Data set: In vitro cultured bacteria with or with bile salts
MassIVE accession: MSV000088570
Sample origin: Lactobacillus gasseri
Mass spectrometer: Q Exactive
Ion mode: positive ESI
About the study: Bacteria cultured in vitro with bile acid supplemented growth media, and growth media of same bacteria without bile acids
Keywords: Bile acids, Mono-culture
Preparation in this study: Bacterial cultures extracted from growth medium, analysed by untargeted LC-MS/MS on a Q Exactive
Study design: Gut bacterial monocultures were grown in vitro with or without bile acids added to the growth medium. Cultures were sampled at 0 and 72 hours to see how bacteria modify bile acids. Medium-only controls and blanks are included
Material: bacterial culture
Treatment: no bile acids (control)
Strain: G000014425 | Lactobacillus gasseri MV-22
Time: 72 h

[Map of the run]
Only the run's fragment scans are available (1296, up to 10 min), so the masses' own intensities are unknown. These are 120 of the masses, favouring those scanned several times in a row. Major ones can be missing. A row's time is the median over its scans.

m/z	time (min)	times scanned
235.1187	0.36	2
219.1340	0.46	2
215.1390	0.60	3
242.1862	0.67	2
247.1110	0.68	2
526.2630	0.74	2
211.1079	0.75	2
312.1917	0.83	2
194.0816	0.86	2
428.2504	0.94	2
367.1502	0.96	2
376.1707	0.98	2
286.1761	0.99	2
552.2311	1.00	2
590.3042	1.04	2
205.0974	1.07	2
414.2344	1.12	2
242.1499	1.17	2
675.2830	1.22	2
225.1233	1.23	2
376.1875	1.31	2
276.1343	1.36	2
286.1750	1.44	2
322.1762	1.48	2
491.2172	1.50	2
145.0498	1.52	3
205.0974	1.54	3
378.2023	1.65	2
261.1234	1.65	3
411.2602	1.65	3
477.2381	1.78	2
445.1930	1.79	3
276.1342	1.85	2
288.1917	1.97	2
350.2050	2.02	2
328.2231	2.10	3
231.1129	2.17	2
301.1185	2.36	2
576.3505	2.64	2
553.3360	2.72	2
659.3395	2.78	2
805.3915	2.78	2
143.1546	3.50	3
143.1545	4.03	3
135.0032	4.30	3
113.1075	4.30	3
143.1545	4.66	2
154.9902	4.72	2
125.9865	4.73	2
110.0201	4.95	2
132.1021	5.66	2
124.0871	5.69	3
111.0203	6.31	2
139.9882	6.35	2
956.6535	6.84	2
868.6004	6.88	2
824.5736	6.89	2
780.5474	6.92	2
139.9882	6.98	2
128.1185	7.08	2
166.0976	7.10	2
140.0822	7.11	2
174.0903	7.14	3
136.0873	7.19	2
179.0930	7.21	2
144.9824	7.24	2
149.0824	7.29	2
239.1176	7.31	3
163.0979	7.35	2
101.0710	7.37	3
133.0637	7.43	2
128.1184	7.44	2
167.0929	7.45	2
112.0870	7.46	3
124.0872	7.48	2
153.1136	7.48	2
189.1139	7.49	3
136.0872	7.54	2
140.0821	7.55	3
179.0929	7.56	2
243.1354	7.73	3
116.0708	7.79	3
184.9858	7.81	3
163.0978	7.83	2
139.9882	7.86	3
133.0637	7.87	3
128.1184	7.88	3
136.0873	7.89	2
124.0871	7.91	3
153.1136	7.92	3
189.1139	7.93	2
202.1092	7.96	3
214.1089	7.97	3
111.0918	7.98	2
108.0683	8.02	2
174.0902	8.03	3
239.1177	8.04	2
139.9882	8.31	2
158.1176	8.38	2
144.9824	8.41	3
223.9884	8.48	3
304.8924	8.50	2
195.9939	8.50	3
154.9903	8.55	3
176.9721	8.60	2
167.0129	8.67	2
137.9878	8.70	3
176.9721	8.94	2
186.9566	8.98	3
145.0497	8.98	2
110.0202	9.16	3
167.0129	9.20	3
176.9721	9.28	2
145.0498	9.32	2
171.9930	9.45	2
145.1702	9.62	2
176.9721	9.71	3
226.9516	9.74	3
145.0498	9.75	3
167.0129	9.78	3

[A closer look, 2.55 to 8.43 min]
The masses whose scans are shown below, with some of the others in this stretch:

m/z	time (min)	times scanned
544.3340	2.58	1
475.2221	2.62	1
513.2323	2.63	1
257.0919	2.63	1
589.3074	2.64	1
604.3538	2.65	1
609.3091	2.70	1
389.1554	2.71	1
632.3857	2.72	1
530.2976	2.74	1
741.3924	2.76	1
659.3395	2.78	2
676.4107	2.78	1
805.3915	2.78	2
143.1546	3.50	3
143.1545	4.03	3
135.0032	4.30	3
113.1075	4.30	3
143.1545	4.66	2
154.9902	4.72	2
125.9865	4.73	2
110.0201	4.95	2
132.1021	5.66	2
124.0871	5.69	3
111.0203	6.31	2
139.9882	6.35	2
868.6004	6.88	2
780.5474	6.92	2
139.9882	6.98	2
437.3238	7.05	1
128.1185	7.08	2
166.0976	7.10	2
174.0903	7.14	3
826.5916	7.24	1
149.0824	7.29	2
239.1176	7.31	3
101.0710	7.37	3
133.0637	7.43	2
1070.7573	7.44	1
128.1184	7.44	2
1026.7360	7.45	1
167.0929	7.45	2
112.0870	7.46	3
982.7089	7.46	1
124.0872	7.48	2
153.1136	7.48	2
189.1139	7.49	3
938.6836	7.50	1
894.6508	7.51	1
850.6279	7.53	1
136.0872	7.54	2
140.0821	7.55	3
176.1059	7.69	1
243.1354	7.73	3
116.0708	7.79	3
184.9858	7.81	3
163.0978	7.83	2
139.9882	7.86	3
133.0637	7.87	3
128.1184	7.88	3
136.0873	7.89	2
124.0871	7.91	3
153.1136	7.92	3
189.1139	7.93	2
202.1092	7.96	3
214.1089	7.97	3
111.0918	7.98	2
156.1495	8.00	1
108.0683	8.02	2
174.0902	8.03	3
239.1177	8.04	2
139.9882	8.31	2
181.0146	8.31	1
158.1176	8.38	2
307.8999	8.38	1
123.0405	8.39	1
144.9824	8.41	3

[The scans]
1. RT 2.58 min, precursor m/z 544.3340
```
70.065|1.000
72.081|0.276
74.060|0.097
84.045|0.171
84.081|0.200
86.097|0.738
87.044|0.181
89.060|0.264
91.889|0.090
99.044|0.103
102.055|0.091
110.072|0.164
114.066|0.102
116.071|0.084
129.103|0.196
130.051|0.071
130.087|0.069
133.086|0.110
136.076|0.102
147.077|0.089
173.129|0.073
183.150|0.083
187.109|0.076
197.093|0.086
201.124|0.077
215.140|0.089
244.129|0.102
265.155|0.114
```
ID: Tentative composition C25H46N5O8+. The call may need more than this one scan. Confidence 0.70.
Peak formulas, by exact mass: m/z 265.155 C14H21N2O3+; m/z 244.129 C10H18N3O4+; m/z 215.140 C10H19N2O3+; m/z 201.124 C9H17N2O3+; m/z 197.093 C9H13N2O3+; m/z 187.109 C8H15N2O3+; m/z 183.150 C10H19N2O+; m/z 173.129 C8H17N2O2+; m/z 147.077 C5H11N2O3+; m/z 136.076 C8H10NO+; m/z 133.086 C6H13O3+; m/z 130.087 C6H12NO2+; m/z 130.051 C5H8NO3+; m/z 129.103 C6H13N2O+; m/z 116.071 C5H10NO2+; m/z 114.066 C4H8N3O+; m/z 110.072 C5H8N3+; m/z 102.055 C4H8NO2+; m/z 99.044 C5H7O2+; m/z 89.060 C4H9O2+; m/z 87.044 C4H7O2+; m/z 86.097 C5H12N+; m/z 84.081 C5H10N+; m/z 84.045 C4H6NO+; m/z 74.060 C3H8NO+; m/z 72.081 C4H10N+; m/z 70.065 C4H8N+

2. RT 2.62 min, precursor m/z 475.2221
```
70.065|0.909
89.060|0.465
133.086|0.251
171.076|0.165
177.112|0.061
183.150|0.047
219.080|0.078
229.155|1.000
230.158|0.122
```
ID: The ion is C20H35N4O7S+. A better scan would help confirm this. Confidence 0.92.
Peak formulas, by exact mass: m/z 229.155 C11H21N2O3+; m/z 183.150 C10H19N2O+; m/z 177.112 C8H17O4+; m/z 171.076 C7H11N2O3+; m/z 133.086 C6H13O3+; m/z 89.060 C4H9O2+; m/z 70.065 C4H8N+

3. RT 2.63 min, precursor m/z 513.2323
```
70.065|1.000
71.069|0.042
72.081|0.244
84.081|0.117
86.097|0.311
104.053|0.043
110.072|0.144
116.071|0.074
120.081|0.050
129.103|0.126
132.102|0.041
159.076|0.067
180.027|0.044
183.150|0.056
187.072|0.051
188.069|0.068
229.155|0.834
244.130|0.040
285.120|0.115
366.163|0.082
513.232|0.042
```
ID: Likely formula C24H34N4O7 ([M+Na]+, ion C24H34N4NaO7+). Another ion of the same compound would help confirm this. Confidence 0.85.
Peak formulas, by exact mass: m/z 513.232 C24H34N4NaO7+ (precursor); m/z 366.163 C15H25N3NaO6+; m/z 244.130 C10H18N3O4+; m/z 229.155 C11H21N2O3+; m/z 188.069 C9H11NNaO2+; m/z 187.072 C7H11N2O4+; m/z 183.150 C10H19N2O+; m/z 180.027 C6H7NNaO4+; m/z 159.076 C6H11N2O3+; m/z 132.102 C6H14NO2+; m/z 129.103 C6H13N2O+; m/z 120.081 C8H10N+; m/z 116.071 C5H10NO2+; m/z 110.072 C5H8N3+; m/z 86.097 C5H12N+; m/z 84.081 C5H10N+; m/z 72.081 C4H10N+; m/z 70.065 C4H8N+

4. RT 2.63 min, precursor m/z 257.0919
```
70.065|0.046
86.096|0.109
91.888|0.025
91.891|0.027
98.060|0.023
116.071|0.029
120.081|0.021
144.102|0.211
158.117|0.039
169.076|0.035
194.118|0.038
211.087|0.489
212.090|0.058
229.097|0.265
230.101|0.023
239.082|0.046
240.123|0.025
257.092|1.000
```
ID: Likely formula C14H12N2O3 ([M+H]+, ion C14H13N2O3+). Confidence 0.90.
Peak formulas, by exact mass: m/z 257.092 C14H13N2O3+ (precursor); m/z 239.082 C14H11N2O2+ (loss of H2O); m/z 229.097 C13H13N2O2+ (loss of CO); m/z 211.087 C13H11N2O+ (loss of CH2O2); m/z 169.076 C11H9N2+ (loss of C3H4O3); m/z 120.081 C8H10N+; m/z 98.060 C5H8NO+; m/z 70.065 C4H8N+
Candidates for C14H12N2O3 [M+H]+, with the chance of each: dichotomine A, CC(O)c1nc(C(=O)O)cc2c1[nH]c1ccccc12: 0.26; none of these: 0.74

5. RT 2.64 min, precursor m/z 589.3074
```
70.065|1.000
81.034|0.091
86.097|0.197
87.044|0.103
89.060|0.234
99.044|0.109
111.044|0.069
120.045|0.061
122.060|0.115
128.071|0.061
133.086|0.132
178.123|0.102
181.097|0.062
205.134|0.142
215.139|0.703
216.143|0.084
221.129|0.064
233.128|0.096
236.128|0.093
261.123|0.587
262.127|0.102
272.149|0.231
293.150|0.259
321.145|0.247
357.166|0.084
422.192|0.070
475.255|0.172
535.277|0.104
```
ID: Losses from the precursor: 3 H2O to 535.277. Fragments with one fitting formula: 133.086 C6H13O3+, 128.071 C6H10NO2+, 122.060 C7H8NO+, 111.044 C6H7O2+, 99.044 C5H7O2+, 89.060 C4H9O2+, 87.044 C4H7O2+, 86.097 C5H12N+, 81.034 C5H5O+, 70.065 C4H8N+. Commonly read as 89.060 (polyethylene glycol unit), 86.097 (leucine or isoleucine immonium), 70.065 (proline immonium), though other structures fit. Formula candidates: C26H45N4O11+, score 0.43.

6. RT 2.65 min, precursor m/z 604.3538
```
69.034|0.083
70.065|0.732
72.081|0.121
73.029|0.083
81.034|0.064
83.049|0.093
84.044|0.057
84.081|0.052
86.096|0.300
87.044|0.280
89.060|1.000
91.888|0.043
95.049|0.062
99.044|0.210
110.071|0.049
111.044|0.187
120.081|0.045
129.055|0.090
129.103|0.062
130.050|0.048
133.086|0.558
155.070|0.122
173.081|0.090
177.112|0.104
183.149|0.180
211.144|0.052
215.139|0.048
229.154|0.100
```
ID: Tentative composition C26H54NO14+. Confidence 0.81.
Peak formulas, by exact mass: m/z 177.112 C8H17O4+; m/z 173.081 C8H13O4+; m/z 155.070 C8H11O3+; m/z 133.086 C6H13O3+; m/z 129.055 C6H9O3+; m/z 111.044 C6H7O2+; m/z 99.044 C5H7O2+; m/z 95.049 C6H7O+; m/z 89.060 C4H9O2+; m/z 87.044 C4H7O2+; m/z 83.049 C5H7O+; m/z 81.034 C5H5O+; m/z 73.029 C3H5O2+; m/z 69.034 C4H5O+

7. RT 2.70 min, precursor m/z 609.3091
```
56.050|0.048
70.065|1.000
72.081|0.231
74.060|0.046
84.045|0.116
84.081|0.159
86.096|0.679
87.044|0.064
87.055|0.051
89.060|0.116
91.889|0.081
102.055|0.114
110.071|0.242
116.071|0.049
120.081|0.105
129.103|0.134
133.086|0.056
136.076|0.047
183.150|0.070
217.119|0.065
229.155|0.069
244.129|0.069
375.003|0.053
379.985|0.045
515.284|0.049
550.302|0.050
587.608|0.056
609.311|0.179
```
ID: Fragments with one fitting formula: 133.086 C6H13O3+, 129.103 C6H13N2O+, 120.081 C8H10N+, 110.071 C5H8N3+, 102.055 C4H8NO2+, 89.060 C4H9O2+, 87.055 C3H7N2O+, 87.044 C4H7O2+, 86.096 C5H12N+, 84.081 C5H10N+, 84.045 C4H6NO+, 72.081 C4H10N+, 70.065 C4H8N+. Commonly read as 110.071 (histidine immonium), 86.096 (leucine or isoleucine immonium), 84.081 (lysine or pipecolate immonium), though other structures fit.

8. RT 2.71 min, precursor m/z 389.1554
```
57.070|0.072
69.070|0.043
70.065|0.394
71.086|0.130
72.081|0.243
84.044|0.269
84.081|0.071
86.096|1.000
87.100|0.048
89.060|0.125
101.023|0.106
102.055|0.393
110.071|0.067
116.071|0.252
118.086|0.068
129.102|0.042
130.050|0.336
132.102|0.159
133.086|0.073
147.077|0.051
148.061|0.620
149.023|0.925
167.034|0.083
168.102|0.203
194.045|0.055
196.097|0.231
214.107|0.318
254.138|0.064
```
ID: Likely formula C16H24N2O9 ([M+H]+, ion C16H25N2O9+). Confidence 0.75.
Peak formulas, by exact mass: m/z 254.138 C13H20NO4+; m/z 214.107 C10H16NO4+; m/z 196.097 C10H14NO3+; m/z 194.045 C9H8NO4+; m/z 168.102 C9H14NO2+; m/z 167.034 C8H7O4+; m/z 149.023 C8H5O3+; m/z 148.061 C5H10NO4+; m/z 147.077 C5H11N2O3+; m/z 133.086 C6H13O3+; m/z 132.102 C6H14NO2+; m/z 130.050 C5H8NO3+; m/z 129.102 C6H13N2O+; m/z 118.086 C5H12NO2+; m/z 116.071 C5H10NO2+; m/z 102.055 C4H8NO2+; m/z 101.023 C4H5O3+; m/z 89.060 C4H9O2+; m/z 86.096 C5H12N+; m/z 84.081 C5H10N+; m/z 84.044 C4H6NO+; m/z 72.081 C4H10N+; m/z 71.086 C5H11+; m/z 70.065 C4H8N+; m/z 69.070 C5H9+; m/z 57.070 C4H9+

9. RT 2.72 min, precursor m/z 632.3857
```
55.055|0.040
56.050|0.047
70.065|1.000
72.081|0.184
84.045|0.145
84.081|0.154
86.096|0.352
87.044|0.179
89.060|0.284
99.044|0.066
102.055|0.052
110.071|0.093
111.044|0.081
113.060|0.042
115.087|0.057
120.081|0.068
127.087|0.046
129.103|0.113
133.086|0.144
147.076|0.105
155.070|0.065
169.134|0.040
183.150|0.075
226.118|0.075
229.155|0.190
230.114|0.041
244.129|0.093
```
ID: Fragments with one fitting formula: 155.070 C8H11O3+, 147.076 C5H11N2O3+, 133.086 C6H13O3+, 129.103 C6H13N2O+, 120.081 C8H10N+, 115.087 C5H11N2O+, 111.044 C6H7O2+, 110.071 C5H8N3+, 102.055 C4H8NO2+, 99.044 C5H7O2+, 89.060 C4H9O2+, 87.044 C4H7O2+, 86.096 C5H12N+, 84.081 C5H10N+, 84.045 C4H6NO+, 72.081 C4H10N+, 70.065 C4H8N+. Commonly read as 89.060 (polyethylene glycol unit), 86.096 (leucine or isoleucine immonium), 84.081 (lysine or pipecolate immonium), though other structures fit. Formula candidates: C29H54N5O10+, score 0.20.

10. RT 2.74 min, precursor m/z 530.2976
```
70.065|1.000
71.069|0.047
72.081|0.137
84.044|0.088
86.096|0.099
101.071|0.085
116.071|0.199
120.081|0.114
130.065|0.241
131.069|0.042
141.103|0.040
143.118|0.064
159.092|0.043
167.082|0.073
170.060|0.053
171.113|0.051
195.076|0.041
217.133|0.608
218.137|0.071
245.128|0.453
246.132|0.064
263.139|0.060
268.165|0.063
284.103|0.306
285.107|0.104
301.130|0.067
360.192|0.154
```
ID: Likely formula C27H39N5O6 ([M+H]+, ion C27H40N5O6+). Confidence 0.86. Likely class: Polypeptides.
Peak formulas, by exact mass: m/z 360.192 C19H26N3O4+; m/z 301.130 C15H17N4O3+; m/z 284.103 C15H14N3O3+; m/z 268.165 C13H22N3O3+; m/z 263.139 C14H19N2O3+; m/z 245.128 C14H17N2O2+; m/z 217.133 C13H17N2O+; m/z 195.076 C9H11N2O3+; m/z 171.113 C8H15N2O2+; m/z 170.060 C11H8NO+; m/z 167.082 C8H11N2O2+; m/z 159.092 C10H11N2+; m/z 143.118 C7H15N2O+; m/z 141.103 C7H13N2O+; m/z 130.065 C9H8N+; m/z 120.081 C8H10N+; m/z 116.071 C5H10NO2+; m/z 101.071 C4H9N2O+; m/z 86.096 C5H12N+; m/z 84.044 C4H6NO+; m/z 72.081 C4H10N+; m/z 70.065 C4H8N+

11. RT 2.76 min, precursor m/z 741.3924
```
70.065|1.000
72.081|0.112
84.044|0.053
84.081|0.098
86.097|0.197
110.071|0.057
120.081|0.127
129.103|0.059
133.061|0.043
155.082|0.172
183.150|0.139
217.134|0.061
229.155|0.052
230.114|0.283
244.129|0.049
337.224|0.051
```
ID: Tentative composition C36H53N8O9+. Confidence 0.79.
Peak formulas, by exact mass: m/z 337.224 C17H29N4O3+; m/z 244.129 C10H18N3O4+; m/z 230.114 C9H16N3O4+; m/z 229.155 C11H21N2O3+; m/z 217.134 C13H17N2O+; m/z 183.150 C10H19N2O+; m/z 155.082 C7H11N2O2+; m/z 133.061 C4H9N2O3+; m/z 129.103 C6H13N2O+; m/z 120.081 C8H10N+; m/z 110.071 C5H8N3+; m/z 86.097 C5H12N+; m/z 84.081 C5H10N+; m/z 84.044 C4H6NO+; m/z 72.081 C4H10N+; m/z 70.065 C4H8N+

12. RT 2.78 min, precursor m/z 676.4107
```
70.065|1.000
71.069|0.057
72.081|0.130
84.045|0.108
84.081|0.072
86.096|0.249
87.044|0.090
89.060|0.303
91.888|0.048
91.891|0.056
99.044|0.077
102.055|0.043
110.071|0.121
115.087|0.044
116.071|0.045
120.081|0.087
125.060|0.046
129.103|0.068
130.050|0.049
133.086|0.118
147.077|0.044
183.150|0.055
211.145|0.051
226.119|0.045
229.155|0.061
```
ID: Tentative composition C30H62NO15+. The call may need more than this one scan. Confidence 0.68.
Peak formulas, by exact mass: m/z 133.086 C6H13O3+; m/z 125.060 C7H9O2+; m/z 99.044 C5H7O2+; m/z 89.060 C4H9O2+; m/z 87.044 C4H7O2+

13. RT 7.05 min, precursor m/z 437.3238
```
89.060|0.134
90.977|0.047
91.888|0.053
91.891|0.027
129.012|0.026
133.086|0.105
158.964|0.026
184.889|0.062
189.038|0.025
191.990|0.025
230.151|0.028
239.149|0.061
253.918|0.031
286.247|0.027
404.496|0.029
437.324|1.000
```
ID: Likely formula C24H46O5 ([M+Na]+, ion C24H46NaO5+).

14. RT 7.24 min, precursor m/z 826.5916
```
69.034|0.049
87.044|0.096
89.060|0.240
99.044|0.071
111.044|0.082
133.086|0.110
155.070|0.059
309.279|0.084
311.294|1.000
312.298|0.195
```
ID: Fragments with one fitting formula: 155.070 C8H11O3+, 133.086 C6H13O3+, 111.044 C6H7O2+, 99.044 C5H7O2+, 89.060 C4H9O2+, 87.044 C4H7O2+. Commonly read as 89.060 (polyethylene glycol unit), though other structures fit.

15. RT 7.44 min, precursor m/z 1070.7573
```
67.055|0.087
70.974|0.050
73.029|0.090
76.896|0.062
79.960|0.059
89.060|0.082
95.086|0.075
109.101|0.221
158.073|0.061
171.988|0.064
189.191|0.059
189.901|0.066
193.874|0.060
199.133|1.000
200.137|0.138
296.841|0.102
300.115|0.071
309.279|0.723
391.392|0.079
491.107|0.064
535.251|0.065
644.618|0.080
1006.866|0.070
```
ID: Fragments with one fitting formula: 109.101 C8H13+, 95.086 C7H11+, 89.060 C4H9O2+, 73.029 C3H5O2+, 67.055 C5H7+.

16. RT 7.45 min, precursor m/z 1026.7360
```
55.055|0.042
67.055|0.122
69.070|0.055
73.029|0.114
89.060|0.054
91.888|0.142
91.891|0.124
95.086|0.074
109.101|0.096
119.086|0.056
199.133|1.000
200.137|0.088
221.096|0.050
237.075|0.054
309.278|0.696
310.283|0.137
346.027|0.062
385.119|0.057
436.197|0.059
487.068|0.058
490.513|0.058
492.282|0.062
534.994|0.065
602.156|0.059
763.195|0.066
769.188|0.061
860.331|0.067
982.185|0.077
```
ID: Fragments with one fitting formula: 119.086 C9H11+, 109.101 C8H13+, 95.086 C7H11+, 89.060 C4H9O2+, 73.029 C3H5O2+, 69.070 C5H9+, 67.055 C5H7+.

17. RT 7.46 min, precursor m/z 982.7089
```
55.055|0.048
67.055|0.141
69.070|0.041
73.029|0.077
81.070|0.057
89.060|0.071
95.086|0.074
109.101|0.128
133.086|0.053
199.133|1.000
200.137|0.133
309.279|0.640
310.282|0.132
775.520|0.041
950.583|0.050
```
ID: Fragments with one fitting formula: 133.086 C6H13O3+, 109.101 C8H13+, 95.086 C7H11+, 89.060 C4H9O2+, 81.070 C6H9+, 73.029 C3H5O2+, 67.055 C5H7+.

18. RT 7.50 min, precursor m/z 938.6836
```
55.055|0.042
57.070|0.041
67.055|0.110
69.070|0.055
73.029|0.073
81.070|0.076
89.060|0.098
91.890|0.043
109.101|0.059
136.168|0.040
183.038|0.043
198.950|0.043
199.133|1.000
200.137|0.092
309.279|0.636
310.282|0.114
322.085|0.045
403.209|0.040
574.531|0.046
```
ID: Fragments with one fitting formula: 109.101 C8H13+, 89.060 C4H9O2+, 81.070 C6H9+, 73.029 C3H5O2+, 69.070 C5H9+, 67.055 C5H7+.

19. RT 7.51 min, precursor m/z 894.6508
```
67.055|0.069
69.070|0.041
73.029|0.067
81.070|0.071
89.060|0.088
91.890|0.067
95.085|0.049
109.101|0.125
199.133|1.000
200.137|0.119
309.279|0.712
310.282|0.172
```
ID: Fragments with one fitting formula: 109.101 C8H13+, 89.060 C4H9O2+, 81.070 C6H9+, 73.029 C3H5O2+, 67.055 C5H7+.

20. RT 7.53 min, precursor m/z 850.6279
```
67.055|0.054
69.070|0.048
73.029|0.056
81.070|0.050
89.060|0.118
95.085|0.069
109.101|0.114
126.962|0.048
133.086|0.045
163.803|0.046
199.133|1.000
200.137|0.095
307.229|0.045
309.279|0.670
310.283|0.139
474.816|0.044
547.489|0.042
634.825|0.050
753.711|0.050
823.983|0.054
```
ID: Fragments with one fitting formula: 109.101 C8H13+, 95.085 C7H11+, 89.060 C4H9O2+, 81.070 C6H9+, 73.029 C3H5O2+, 67.055 C5H7+.

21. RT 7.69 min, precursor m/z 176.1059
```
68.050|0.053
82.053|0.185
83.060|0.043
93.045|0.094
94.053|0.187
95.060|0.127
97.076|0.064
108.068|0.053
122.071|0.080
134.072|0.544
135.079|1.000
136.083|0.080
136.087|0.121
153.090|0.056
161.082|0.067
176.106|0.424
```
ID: Fragments with one fitting formula: 161.082 C8H9N4+, 136.087 C7H10N3+, 134.072 C7H8N3+, 122.071 C6H8N3+, 68.050 C4H6N+.

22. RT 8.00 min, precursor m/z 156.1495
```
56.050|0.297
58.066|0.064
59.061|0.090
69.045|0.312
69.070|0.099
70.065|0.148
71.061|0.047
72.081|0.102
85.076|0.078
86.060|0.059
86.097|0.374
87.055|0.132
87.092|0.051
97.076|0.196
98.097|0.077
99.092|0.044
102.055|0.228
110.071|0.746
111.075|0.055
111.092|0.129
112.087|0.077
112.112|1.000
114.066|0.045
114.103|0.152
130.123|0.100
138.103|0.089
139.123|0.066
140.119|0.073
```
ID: Likely formula C8H17N3 ([M+H]+, ion C8H18N3+). Confidence 0.82.
Peak formulas, by exact mass: m/z 140.119 C7H14N3+ (loss of CH4); m/z 139.123 C8H15N2+ (loss of NH3); m/z 114.103 C5H12N3+ (loss of C3H6); m/z 112.112 C7H14N+ (loss of CH4N2); m/z 112.087 C5H10N3+ (loss of C3H8); m/z 111.092 C6H11N2+ (loss of C2H7N); m/z 99.092 C5H11N2+ (loss of C3H7N); m/z 98.097 C6H12N+ (loss of C2H6N2); m/z 97.076 C5H9N2+ (loss of C3H9N); m/z 87.092 C4H11N2+ (loss of C4H7N); m/z 86.097 C5H12N+ (loss of C3H6N2); m/z 85.076 C4H9N2+ (loss of C4H9N); m/z 72.081 C4H10N+ (loss of C4H8N2); m/z 71.061 C3H7N2+ (loss of C5H11N); m/z 70.065 C4H8N+ (loss of C4H10N2); m/z 69.070 C5H9+ (loss of C3H9N3); m/z 69.045 C3H5N2+ (loss of C5H13N); m/z 59.061 C2H7N2+ (loss of C6H11N); m/z 58.066 C3H8N+ (loss of C5H10N2); m/z 56.050 C3H6N+

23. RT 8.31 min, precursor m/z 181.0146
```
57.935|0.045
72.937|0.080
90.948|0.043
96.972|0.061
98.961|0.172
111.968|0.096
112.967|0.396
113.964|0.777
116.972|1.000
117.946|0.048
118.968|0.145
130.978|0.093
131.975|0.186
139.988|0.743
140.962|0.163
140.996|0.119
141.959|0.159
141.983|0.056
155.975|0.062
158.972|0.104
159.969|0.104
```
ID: Reads as inorganic or metal-containing ion. Confidence 0.80.

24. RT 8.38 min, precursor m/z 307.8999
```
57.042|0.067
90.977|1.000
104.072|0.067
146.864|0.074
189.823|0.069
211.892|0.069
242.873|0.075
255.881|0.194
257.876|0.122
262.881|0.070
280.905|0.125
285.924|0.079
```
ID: Reads as inorganic or metal-containing ion. Confidence 0.80.

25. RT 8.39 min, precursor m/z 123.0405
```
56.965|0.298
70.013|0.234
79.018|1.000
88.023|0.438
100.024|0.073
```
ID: Probably not a sample metabolite as such: magnesium adduct ion, MgC4H7N2O+. A better scan would help confirm this. Confidence 0.73.

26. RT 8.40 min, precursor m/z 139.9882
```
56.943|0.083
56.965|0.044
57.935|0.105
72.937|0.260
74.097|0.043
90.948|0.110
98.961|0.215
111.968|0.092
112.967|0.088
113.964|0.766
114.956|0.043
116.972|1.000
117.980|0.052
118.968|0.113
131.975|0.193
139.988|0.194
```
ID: Reads as inorganic or metal-containing ion. Confidence 0.80.

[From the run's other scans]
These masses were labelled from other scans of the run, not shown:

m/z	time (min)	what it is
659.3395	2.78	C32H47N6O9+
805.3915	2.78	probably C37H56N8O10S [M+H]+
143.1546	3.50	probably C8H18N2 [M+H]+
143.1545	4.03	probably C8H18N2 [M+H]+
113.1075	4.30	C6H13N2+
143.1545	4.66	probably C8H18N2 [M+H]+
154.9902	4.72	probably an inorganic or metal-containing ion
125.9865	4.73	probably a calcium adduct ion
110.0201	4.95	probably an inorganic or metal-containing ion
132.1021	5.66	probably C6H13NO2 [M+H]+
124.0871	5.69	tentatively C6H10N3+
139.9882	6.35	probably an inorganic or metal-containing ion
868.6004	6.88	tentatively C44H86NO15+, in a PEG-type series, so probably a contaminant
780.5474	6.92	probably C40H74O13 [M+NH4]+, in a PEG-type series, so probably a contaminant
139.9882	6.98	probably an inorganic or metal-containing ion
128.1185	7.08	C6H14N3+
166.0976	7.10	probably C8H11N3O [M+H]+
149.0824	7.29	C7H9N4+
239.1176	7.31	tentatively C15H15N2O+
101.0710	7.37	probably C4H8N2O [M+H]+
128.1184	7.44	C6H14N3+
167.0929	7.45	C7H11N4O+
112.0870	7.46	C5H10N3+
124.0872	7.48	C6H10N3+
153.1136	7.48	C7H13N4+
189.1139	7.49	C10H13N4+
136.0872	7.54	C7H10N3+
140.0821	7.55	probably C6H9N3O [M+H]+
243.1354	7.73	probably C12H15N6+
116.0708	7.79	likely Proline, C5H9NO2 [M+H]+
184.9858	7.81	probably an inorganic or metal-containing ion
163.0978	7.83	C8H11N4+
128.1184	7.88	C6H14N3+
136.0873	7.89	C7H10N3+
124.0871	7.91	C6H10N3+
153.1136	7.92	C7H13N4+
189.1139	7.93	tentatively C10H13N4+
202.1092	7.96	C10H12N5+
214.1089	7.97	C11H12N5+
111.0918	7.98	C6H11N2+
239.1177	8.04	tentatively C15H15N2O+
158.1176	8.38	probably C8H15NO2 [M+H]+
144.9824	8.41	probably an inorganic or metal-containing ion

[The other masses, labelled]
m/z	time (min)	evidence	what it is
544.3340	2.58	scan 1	tentatively C25H46N5O8+
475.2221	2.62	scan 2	probably C20H35N4O7S+
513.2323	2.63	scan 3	probably C24H34N4O7 [M+Na]+
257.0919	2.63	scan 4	probably C14H12N2O3 [M+H]+
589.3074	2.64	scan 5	unlabelled
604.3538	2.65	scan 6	tentatively C26H54NO14+, in a PEG-type series, so probably a contaminant
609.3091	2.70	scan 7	unlabelled
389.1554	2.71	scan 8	probably C16H24N2O9 [M+H]+
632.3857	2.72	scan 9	unlabelled
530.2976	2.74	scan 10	probably C27H39N5O6 [M+H]+
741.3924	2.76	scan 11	tentatively C36H53N8O9+
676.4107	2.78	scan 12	tentatively C30H62NO15+
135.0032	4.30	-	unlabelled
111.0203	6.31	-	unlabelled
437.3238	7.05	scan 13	probably C24H46O5 [M+Na]+
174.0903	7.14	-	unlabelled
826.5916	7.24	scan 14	unlabelled
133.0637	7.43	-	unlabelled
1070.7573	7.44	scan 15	unlabelled
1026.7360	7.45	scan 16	unlabelled
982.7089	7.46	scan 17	unlabelled
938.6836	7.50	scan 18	unlabelled
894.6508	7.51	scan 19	unlabelled
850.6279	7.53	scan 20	unlabelled
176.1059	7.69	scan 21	unlabelled
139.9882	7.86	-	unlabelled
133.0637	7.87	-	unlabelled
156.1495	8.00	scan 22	probably C8H17N3 [M+H]+
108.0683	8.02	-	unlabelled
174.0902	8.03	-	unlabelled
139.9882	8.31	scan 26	probably an inorganic or metal-containing ion
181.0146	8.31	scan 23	probably an inorganic or metal-containing ion
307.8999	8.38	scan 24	probably an inorganic or metal-containing ion
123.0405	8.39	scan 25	probably a magnesium adduct ion